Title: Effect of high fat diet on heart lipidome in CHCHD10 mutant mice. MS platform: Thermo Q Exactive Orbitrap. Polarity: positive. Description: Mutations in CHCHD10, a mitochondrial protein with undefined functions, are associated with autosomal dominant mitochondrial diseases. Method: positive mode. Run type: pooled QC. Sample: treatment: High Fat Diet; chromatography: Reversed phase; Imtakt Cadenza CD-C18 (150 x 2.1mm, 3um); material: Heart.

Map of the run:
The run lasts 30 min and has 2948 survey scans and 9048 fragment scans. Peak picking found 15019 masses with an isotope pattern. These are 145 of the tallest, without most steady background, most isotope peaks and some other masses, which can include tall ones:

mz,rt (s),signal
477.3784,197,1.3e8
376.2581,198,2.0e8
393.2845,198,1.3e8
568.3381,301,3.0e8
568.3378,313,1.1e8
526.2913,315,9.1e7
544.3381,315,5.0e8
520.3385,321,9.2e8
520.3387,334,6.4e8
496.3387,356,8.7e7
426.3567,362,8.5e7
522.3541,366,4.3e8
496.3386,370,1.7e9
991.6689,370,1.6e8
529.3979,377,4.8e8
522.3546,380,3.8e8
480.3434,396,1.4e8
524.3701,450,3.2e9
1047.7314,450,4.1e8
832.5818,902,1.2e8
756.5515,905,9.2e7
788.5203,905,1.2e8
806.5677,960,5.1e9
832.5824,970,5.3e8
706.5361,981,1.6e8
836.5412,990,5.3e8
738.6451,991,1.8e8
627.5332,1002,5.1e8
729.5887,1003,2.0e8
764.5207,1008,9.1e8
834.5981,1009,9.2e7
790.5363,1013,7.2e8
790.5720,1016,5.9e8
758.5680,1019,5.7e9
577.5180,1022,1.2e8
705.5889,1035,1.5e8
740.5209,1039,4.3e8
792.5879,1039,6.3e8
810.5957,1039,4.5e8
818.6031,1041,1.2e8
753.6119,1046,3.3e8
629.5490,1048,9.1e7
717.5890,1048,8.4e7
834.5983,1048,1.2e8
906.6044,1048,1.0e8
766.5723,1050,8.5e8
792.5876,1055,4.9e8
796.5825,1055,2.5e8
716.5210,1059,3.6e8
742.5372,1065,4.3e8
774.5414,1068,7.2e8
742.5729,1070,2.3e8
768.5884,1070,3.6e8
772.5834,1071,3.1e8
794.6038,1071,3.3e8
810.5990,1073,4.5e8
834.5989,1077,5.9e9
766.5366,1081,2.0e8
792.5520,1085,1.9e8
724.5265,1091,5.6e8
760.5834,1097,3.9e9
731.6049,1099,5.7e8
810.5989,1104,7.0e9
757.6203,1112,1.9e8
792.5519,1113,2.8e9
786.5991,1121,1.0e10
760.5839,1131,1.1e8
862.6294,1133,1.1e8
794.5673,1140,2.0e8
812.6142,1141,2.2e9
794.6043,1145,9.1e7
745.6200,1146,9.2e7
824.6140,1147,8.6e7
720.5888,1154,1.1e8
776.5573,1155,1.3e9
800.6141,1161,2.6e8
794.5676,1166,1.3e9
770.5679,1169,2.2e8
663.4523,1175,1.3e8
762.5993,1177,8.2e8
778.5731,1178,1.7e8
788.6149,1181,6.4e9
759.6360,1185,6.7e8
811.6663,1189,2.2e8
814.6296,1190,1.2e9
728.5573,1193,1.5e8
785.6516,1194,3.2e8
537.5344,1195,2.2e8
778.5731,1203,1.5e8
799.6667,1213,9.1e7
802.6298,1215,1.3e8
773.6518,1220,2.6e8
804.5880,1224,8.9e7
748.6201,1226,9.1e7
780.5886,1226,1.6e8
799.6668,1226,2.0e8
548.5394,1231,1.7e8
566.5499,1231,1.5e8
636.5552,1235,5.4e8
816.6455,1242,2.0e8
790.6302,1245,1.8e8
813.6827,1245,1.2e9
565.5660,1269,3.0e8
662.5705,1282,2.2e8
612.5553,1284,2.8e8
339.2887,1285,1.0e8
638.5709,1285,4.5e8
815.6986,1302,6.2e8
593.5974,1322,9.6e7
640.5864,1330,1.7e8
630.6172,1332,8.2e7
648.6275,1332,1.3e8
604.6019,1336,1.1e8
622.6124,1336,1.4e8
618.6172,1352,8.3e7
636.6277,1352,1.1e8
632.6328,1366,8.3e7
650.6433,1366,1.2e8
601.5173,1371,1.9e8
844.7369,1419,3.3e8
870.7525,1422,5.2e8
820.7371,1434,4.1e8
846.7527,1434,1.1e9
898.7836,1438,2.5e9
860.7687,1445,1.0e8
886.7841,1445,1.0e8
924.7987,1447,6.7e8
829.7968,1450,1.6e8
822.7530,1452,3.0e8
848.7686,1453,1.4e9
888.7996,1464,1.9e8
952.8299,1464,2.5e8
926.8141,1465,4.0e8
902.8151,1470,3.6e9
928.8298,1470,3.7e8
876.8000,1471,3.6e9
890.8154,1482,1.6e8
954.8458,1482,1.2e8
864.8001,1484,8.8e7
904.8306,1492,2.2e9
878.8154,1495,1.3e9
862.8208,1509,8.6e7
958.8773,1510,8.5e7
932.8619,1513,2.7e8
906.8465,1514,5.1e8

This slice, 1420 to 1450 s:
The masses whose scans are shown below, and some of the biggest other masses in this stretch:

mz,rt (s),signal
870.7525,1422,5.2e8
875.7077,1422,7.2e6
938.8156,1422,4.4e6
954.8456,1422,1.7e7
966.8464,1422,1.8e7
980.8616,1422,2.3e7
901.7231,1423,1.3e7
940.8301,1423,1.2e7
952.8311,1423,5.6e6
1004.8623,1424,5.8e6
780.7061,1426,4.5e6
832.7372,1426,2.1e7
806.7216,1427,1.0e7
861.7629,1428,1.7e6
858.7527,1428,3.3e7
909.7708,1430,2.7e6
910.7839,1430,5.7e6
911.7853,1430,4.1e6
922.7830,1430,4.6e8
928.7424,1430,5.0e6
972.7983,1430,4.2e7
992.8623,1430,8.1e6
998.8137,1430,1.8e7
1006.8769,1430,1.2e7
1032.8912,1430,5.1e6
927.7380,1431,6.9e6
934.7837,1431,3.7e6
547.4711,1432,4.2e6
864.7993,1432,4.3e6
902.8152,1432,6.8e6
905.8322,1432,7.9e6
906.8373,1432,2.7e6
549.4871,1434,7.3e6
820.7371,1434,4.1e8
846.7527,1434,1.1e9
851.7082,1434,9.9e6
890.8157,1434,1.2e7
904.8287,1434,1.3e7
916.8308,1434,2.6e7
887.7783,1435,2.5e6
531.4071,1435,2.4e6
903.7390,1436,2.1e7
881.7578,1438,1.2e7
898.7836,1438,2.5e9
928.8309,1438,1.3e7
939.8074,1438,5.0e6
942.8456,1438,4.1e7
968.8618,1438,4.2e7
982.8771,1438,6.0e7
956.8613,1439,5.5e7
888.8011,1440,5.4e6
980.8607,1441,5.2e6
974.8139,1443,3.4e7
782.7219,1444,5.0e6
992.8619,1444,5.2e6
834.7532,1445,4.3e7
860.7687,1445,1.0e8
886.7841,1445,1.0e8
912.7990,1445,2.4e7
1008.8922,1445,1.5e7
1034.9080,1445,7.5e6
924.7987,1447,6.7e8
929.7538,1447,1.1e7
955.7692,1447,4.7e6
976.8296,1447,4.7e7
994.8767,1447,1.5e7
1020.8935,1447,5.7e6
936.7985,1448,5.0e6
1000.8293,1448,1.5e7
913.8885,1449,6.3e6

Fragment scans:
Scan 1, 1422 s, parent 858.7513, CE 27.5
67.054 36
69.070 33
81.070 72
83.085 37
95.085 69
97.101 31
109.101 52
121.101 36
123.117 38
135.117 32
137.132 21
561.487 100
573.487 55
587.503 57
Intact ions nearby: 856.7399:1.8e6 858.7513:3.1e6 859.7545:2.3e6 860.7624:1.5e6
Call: Level 3: TG 51:4 | C54H96O6 | [M+NH4]+.
Assigned peaks: m/z 67.054 C5H7+; m/z 69.070 C5H9+; m/z 81.070 C6H9+; m/z 83.085 C6H11+; m/z 95.085 C7H11+; m/z 97.101 C7H13+; m/z 109.101 C8H13+; m/z 121.101 C9H13+; m/z 123.117 C9H15+; m/z 135.117 C10H15+; m/z 137.132 C10H17+; m/z 561.487 C36H65O4+; m/z 573.487 C37H65O4+; m/z 587.503 C38H67O4+

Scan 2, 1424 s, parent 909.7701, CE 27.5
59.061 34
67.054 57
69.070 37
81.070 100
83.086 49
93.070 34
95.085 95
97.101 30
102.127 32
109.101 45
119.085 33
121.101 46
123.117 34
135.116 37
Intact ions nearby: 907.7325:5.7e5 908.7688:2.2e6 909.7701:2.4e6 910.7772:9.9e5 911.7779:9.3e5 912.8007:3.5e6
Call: The ion is C58H102NO6+. Class: Glycerolipids. The selected precursor is its M+1 isotope peak.

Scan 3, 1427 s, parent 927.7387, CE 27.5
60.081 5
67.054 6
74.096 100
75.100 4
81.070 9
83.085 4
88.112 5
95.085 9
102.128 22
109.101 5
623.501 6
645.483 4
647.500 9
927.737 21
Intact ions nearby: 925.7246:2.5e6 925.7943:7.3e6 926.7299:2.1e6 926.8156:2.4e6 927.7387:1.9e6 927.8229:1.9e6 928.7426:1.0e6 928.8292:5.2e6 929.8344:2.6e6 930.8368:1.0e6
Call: Best ion formula, uncertain: C59H100NaO6+. Much of the strong signal is not assigned to this ion. The spectrum may be mixed.

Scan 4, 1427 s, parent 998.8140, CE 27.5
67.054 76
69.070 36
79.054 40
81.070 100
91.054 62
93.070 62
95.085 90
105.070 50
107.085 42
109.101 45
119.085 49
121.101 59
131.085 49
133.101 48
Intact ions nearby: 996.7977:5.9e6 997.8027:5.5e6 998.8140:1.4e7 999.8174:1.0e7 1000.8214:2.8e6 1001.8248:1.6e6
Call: The ion is C65H108NO6+.
Assigned peaks: m/z 67.054 C5H7+; m/z 69.070 C5H9+; m/z 79.054 C6H7+; m/z 81.070 C6H9+; m/z 91.054 C7H7+; m/z 93.070 C7H9+; m/z 95.085 C7H11+; m/z 105.070 C8H9+; m/z 107.085 C8H11+; m/z 109.101 C8H13+; m/z 119.085 C9H11+; m/z 121.101 C9H13+; m/z 131.085 C10H11+; m/z 133.101 C10H13+

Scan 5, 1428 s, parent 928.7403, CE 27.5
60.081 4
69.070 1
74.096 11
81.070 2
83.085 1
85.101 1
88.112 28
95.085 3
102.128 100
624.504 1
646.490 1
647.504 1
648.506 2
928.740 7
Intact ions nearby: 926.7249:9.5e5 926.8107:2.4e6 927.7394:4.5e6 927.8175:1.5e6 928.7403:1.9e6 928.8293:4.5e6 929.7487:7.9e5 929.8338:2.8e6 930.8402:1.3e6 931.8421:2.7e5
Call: By mass alone: 102.128 C6H16N+, 88.112 C5H14N+, 74.096 C4H12N+. Formula: undetermined. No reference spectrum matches. The spectrum may be mixed.

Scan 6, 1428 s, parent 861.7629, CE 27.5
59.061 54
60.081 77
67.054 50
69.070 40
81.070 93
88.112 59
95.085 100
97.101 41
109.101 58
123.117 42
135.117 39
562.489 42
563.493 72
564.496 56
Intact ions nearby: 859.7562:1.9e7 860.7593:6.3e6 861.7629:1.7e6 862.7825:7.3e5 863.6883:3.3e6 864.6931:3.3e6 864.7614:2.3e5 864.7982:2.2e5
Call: The ion is C53H101N2O6+. Another ion of the same compound would help confirm this.
Assigned peaks: m/z 59.061 C2H7N2+; m/z 60.081 C3H10N+; m/z 67.054 C5H7+; m/z 69.070 C5H9+; m/z 81.070 C6H9+; m/z 88.112 C5H14N+; m/z 95.085 C7H11+; m/z 97.101 C7H13+; m/z 109.101 C8H13+; m/z 123.117 C9H15+; m/z 135.117 C10H15+; m/z 564.496 C35H66NO4+

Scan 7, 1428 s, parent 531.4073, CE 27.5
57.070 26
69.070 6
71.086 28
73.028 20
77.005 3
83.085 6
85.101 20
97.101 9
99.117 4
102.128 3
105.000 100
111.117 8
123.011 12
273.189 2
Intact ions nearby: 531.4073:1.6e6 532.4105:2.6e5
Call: Likely CCCCCCCCCCCCOC(=O)CCSCCC(=O)OCCCCCCC(O)CCCCC or a close isomer (C30H58O5S, [M+H]+). Class: Carboxylic acids and derivatives.
Assigned peaks: m/z 57.070 C4H9+; m/z 69.070 C5H9+; m/z 71.086 C5H11+; m/z 73.028 C3H5O2+; m/z 83.085 C6H11+; m/z 85.101 C6H13+; m/z 97.101 C7H13+; m/z 105.000 C3H5O2S+; m/z 111.117 C8H15+; m/z 123.011 C3H7O3S+

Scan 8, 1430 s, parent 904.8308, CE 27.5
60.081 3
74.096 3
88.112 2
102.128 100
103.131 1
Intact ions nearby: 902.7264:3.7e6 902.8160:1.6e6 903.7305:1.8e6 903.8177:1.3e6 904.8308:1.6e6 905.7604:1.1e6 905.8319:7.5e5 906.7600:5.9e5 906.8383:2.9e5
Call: Best ion formula, uncertain: C57H110NO6+.

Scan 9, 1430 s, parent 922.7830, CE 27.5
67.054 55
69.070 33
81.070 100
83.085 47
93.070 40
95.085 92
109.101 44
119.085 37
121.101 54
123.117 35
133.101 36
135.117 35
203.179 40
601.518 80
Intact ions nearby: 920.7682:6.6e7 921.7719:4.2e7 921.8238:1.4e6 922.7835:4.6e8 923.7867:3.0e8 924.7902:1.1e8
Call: Level 3: TG 56:7 | C59H100O6 | [M+NH4]+.
Assigned peaks: m/z 67.054 C5H7+; m/z 69.070 C5H9+; m/z 81.070 C6H9+; m/z 83.085 C6H11+; m/z 93.070 C7H9+; m/z 95.085 C7H11+; m/z 109.101 C8H13+; m/z 119.085 C9H11+; m/z 121.101 C9H13+; m/z 123.117 C9H15+; m/z 133.101 C10H13+; m/z 135.117 C10H15+; m/z 203.179 C15H23+; m/z 601.518 C39H69O4+

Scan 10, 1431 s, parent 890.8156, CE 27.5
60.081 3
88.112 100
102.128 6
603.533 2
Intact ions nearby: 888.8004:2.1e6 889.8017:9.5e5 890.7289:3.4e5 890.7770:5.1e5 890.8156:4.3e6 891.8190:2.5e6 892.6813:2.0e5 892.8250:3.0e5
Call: The ion is C56H108NO6+. Class: Glycerolipids.

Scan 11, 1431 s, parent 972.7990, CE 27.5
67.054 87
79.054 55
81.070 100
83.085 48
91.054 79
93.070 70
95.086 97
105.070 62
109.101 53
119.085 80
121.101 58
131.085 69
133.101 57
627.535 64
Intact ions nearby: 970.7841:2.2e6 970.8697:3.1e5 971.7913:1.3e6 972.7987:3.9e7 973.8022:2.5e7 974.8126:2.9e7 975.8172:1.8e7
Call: triacylglycerol; TG 60:10; C63H102O6; [M+NH4]+.
Assigned peaks: m/z 67.054 C5H7+; m/z 79.054 C6H7+; m/z 81.070 C6H9+; m/z 83.085 C6H11+; m/z 91.054 C7H7+; m/z 93.070 C7H9+; m/z 95.086 C7H11+; m/z 105.070 C8H9+; m/z 109.101 C8H13+; m/z 119.085 C9H11+; m/z 121.101 C9H13+; m/z 131.085 C10H11+; m/z 133.101 C10H13+; m/z 627.535 C41H71O4+

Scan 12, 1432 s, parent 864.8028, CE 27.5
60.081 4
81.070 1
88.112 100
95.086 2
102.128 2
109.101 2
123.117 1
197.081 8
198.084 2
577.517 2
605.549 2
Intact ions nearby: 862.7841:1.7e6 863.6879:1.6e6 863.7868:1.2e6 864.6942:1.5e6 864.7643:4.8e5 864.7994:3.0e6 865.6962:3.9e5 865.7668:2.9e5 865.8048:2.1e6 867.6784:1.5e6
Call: The ion is C54H106NO6+.
Assigned peaks: m/z 197.081 C10H13O4+

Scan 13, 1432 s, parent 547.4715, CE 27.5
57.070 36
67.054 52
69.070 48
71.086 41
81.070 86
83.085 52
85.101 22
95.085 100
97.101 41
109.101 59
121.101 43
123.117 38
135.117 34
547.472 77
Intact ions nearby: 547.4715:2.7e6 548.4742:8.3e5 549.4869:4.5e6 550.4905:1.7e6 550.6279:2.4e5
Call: The ion is C35H63O4+.
Assigned peaks: m/z 57.070 C4H9+; m/z 67.054 C5H7+; m/z 69.070 C5H9+; m/z 71.086 C5H11+; m/z 81.070 C6H9+; m/z 83.085 C6H11+; m/z 85.101 C6H13+; m/z 95.085 C7H11+; m/z 97.101 C7H13+; m/z 109.101 C8H13+; m/z 121.101 C9H13+; m/z 123.117 C9H15+; m/z 135.117 C10H15+; m/z 547.472 C35H63O4+ (precursor)

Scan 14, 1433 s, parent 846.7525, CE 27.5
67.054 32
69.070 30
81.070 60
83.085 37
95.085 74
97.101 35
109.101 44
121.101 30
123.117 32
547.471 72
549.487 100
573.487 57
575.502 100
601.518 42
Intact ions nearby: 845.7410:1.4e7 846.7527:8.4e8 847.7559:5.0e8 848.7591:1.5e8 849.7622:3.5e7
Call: triacylglycerol; TG 50:3; C53H96O6; [M+NH4]+. Sum composition; the individual chains are not resolved.
Assigned peaks: m/z 67.054 C5H7+; m/z 69.070 C5H9+; m/z 81.070 C6H9+; m/z 83.085 C6H11+; m/z 95.085 C7H11+; m/z 97.101 C7H13+; m/z 109.101 C8H13+; m/z 121.101 C9H13+; m/z 123.117 C9H15+; m/z 547.471 C35H63O4+; m/z 549.487 C35H65O4+; m/z 573.487 C37H65O4+; m/z 575.502 C37H67O4+; m/z 601.518 C39H69O4+

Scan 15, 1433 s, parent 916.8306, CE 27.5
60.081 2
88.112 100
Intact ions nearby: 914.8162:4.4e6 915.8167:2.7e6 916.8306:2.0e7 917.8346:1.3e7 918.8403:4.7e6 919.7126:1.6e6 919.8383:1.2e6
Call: Best ion formula, uncertain: C58H110NO6+.

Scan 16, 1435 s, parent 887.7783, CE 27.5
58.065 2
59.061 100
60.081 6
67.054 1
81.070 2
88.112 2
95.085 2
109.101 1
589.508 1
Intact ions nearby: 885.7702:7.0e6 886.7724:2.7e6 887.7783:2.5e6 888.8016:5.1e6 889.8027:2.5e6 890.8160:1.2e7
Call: Best ion formula, uncertain: C55H103N2O6+. Another ion of the same compound would help confirm this.
Assigned peaks: m/z 59.061 C2H7N2+; m/z 60.081 C3H10N+

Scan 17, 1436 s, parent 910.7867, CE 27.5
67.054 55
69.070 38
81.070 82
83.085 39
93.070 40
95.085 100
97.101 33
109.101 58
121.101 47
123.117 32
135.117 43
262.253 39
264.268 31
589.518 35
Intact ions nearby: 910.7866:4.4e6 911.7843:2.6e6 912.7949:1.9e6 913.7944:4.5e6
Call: The ion is C58H104NO6+. Class: Glycerolipids.
Assigned peaks: m/z 67.054 C5H7+; m/z 69.070 C5H9+; m/z 81.070 C6H9+; m/z 83.085 C6H11+; m/z 93.070 C7H9+; m/z 95.085 C7H11+; m/z 97.101 C7H13+; m/z 109.101 C8H13+; m/z 121.101 C9H13+; m/z 123.117 C9H15+; m/z 135.117 C10H15+; m/z 262.253 C18H32N+; m/z 264.268 C18H34N+; m/z 589.518 C38H69O4+

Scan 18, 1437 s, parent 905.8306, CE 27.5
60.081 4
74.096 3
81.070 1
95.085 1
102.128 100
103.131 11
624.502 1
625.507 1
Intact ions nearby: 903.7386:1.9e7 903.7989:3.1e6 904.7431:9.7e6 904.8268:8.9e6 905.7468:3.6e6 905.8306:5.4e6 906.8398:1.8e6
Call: Best ion formula, uncertain: C57H110NO6+. The selected precursor is its M+1 isotope peak.

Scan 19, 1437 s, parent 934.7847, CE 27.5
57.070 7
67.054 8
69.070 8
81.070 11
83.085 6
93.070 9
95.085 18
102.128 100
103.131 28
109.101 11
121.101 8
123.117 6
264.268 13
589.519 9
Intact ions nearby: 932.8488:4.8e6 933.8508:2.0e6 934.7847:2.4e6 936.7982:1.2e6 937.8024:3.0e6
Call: Best ion formula, uncertain: C60H104NO6+.
Assigned peaks: m/z 57.070 C4H9+; m/z 67.054 C5H7+; m/z 69.070 C5H9+; m/z 81.070 C6H9+; m/z 83.085 C6H11+; m/z 93.070 C7H9+; m/z 95.085 C7H11+; m/z 109.101 C8H13+; m/z 121.101 C9H13+; m/z 123.117 C9H15+; m/z 264.268 C18H34N+; m/z 589.519 C38H69O4+

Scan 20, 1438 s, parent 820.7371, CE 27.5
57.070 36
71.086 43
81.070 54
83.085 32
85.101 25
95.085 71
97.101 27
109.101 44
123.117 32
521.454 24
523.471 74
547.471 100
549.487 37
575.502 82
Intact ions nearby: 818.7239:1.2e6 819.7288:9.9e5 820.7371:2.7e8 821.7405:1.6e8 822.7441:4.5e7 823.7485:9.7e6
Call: [M+NH4]+ of TG 48:2, C51H94O6 (rule-based lipid annotation).
Assigned peaks: m/z 57.070 C4H9+; m/z 71.086 C5H11+; m/z 81.070 C6H9+; m/z 83.085 C6H11+; m/z 85.101 C6H13+; m/z 95.085 C7H11+; m/z 97.101 C7H13+; m/z 109.101 C8H13+; m/z 123.117 C9H15+; m/z 521.454 C33H61O4+; m/z 523.471 C33H63O4+; m/z 547.471 C35H63O4+; m/z 549.487 C35H65O4+; m/z 575.502 C37H67O4+

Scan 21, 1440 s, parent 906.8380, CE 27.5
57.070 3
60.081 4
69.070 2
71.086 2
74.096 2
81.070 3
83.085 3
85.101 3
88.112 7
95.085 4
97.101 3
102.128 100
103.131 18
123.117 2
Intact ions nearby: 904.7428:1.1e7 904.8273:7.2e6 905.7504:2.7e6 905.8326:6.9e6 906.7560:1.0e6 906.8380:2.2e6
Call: Best ion formula, uncertain: C57H110NO6+. The selected precursor is its M+2 isotope peak.

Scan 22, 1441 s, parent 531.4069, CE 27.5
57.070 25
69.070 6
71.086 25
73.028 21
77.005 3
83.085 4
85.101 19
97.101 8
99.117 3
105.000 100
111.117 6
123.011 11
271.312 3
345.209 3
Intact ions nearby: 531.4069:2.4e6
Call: Likely CCCCCCCCCCCCOC(=O)CCSCCC(=O)OCCCCCCC(O)CCCCC or a close isomer (C30H58O5S, [M+H]+).
Assigned peaks: m/z 57.070 C4H9+; m/z 69.070 C5H9+; m/z 71.086 C5H11+; m/z 73.028 C3H5O2+; m/z 85.101 C6H13+; m/z 97.101 C7H13+; m/z 105.000 C3H5O2S+; m/z 111.117 C8H15+; m/z 123.011 C3H7O3S+

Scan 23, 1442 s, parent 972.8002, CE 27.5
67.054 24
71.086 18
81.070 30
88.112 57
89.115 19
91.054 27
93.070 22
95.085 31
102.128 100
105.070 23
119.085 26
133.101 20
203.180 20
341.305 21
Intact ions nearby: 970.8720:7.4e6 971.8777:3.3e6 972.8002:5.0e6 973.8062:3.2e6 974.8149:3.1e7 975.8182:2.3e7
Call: Best ion formula, uncertain: C63H106NO6+.
Assigned peaks: m/z 67.054 C5H7+; m/z 71.086 C5H11+; m/z 81.070 C6H9+; m/z 91.054 C7H7+; m/z 93.070 C7H9+; m/z 95.085 C7H11+; m/z 105.070 C8H9+; m/z 119.085 C9H11+; m/z 133.101 C10H13+; m/z 203.180 C15H23+; m/z 341.305 C21H41O3+

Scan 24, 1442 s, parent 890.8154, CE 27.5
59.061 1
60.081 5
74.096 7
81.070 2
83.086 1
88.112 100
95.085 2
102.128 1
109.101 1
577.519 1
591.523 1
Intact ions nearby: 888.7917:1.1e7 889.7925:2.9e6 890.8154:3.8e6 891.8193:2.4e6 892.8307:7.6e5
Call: Best ion formula, uncertain: C56H108NO6+. Class: Glycerolipids.

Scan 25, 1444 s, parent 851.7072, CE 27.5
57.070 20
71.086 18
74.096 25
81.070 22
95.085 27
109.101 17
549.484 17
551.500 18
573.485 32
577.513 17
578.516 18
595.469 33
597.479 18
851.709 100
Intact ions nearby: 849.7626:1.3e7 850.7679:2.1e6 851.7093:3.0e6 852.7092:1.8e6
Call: Elutes with scan 14, and together they fit one molecule, C53H96O6, as [M+NH4]+ there and [M+Na]+ here. So this ion is probably C53H96NaO6+.
Assigned peaks: m/z 57.070 C4H9+; m/z 71.086 C5H11+; m/z 81.070 C6H9+; m/z 95.085 C7H11+; m/z 109.101 C8H13+; m/z 549.484 C33H66NaO4+; m/z 551.500 C33H68NaO4+; m/z 595.469 C37H64NaO4+; m/z 851.709 C53H96NaO6+ (precursor)

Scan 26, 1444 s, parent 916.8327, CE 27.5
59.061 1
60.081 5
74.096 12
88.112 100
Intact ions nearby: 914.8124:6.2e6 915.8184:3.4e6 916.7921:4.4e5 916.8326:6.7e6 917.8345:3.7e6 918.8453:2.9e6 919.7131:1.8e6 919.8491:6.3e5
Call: Best ion formula, uncertain: C58H110NO6+.

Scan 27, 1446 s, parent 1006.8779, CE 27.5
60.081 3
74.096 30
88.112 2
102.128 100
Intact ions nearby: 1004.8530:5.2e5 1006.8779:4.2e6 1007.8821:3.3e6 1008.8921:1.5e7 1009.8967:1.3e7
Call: Best ion formula, uncertain: C65H116NO6+.

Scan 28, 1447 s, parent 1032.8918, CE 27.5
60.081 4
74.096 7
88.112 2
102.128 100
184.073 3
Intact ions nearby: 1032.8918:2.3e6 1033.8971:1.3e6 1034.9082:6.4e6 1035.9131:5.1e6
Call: Best ion formula, uncertain: C67H118NO6+.

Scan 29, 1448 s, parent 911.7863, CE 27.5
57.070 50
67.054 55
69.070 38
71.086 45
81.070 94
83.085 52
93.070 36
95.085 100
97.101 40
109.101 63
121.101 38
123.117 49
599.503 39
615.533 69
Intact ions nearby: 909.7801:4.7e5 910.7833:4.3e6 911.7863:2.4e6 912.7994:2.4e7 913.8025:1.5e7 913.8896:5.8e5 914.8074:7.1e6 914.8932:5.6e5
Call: Best ion formula, uncertain: C58H104NO6+.

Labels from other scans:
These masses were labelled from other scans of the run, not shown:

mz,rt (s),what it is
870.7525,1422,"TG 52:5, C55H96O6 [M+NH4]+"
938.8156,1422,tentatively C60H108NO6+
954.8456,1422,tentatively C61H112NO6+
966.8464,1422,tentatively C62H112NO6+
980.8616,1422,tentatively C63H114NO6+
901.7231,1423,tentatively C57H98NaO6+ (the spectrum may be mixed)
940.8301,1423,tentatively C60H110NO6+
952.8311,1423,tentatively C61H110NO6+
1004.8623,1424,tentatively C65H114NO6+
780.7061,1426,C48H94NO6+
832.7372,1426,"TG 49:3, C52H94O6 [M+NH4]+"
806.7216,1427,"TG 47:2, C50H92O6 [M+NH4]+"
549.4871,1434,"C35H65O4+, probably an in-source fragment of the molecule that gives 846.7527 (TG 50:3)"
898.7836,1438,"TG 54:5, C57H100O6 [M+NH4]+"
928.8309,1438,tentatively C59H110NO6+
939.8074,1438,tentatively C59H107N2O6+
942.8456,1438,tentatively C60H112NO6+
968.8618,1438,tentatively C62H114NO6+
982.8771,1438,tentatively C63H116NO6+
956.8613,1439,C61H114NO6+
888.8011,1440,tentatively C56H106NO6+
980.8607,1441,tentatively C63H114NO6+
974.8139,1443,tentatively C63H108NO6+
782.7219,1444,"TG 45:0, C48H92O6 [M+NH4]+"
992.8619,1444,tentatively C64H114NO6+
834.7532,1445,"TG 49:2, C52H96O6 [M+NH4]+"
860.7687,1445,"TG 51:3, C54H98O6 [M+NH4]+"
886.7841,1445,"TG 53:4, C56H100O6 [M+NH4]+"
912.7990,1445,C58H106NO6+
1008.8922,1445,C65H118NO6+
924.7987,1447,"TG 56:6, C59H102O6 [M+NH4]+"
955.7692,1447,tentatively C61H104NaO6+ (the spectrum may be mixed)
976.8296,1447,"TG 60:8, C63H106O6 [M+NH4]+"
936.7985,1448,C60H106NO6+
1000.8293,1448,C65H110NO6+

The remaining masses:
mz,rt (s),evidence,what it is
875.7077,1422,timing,probably [M+Na]+ of the molecule that gives 870.7525 (TG 52:5)
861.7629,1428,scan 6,probably C53H101N2O6+
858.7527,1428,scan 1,"TG 51:4, C54H96O6 [M+NH4]+"
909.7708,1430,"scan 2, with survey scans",probably an isotope peak of 908.7684
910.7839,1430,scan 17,C58H104NO6+
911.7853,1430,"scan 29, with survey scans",probably an isotope peak of 910.7839
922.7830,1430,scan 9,"TG 56:7, C59H100O6 [M+NH4]+"
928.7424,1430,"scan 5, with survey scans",probably an isotope peak of 927.7380
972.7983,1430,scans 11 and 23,"TG 60:10, C63H102O6 [M+NH4]+"
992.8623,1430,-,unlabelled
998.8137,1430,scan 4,C65H108NO6+
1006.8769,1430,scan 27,tentatively C65H116NO6+
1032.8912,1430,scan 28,tentatively C67H118NO6+
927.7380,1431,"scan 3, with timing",probably [M+Na]+ of the molecule that gives 922.7830 (TG 56:7)
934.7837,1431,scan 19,tentatively C60H104NO6+
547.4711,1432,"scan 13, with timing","C35H63O4+, probably an in-source fragment of the molecule that gives 846.7527 (TG 50:3)"
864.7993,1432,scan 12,C54H106NO6+
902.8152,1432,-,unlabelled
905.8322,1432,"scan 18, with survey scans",probably an isotope peak of 904.8287
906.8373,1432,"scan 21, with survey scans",probably an isotope peak of 904.8287
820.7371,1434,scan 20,"TG 48:2, C51H94O6 [M+NH4]+"
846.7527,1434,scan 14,"TG 50:3, C53H96O6 [M+NH4]+"
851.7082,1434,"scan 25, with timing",probably [M+Na]+ of the molecule that gives 846.7527 (TG 50:3)
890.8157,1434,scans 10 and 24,C56H108NO6+
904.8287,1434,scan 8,tentatively C57H110NO6+
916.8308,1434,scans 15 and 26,tentatively C58H110NO6+
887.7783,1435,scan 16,tentatively C55H103N2O6+
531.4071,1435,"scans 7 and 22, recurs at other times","likely CCCCCCCCCCCCOC(=O)CCSCCC(=O)OCCCCCCC(O)CCCCC or an isomer, C30H58O5S [M+H]+, usually a lab contaminant (perhaps background, or a peak's tail)"
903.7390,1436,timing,probably [M+Na]+ of the molecule that gives 898.7836 (TG 54:5)
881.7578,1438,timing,probably [M+H]+ of the molecule that gives 898.7836 (TG 54:5)
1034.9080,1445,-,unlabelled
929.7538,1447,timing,probably [M+Na]+ of the molecule that gives 924.7987 (TG 56:6)
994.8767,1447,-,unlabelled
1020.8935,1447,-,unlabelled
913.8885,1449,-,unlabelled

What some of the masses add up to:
- At 1422 s, 2 masses probably come from one molecule, TG 52:5 (C55H96O6): 870.7525 [M+NH4]+ and 875.7077 [M+Na]+.
- At 1430 s, 2 masses probably come from one molecule, TG 56:7 (C59H100O6): 922.7830 [M+NH4]+ and 927.7380 [M+Na]+.
- At 1434 s, 4 masses probably come from one molecule, TG 50:3 (C53H96O6): 846.7527 [M+NH4]+, 851.7082 [M+Na]+, 547.4711 fragment and 549.4871 fragment.
- At 1438 s, 3 masses probably come from one molecule, TG 54:5 (C57H100O6): 898.7836 [M+NH4]+, 881.7578 [M+H]+ and 903.7390 [M+Na]+.
- At 1447 s, 2 masses probably come from one molecule, TG 56:6 (C59H102O6): 924.7987 [M+NH4]+ and 929.7538 [M+Na]+.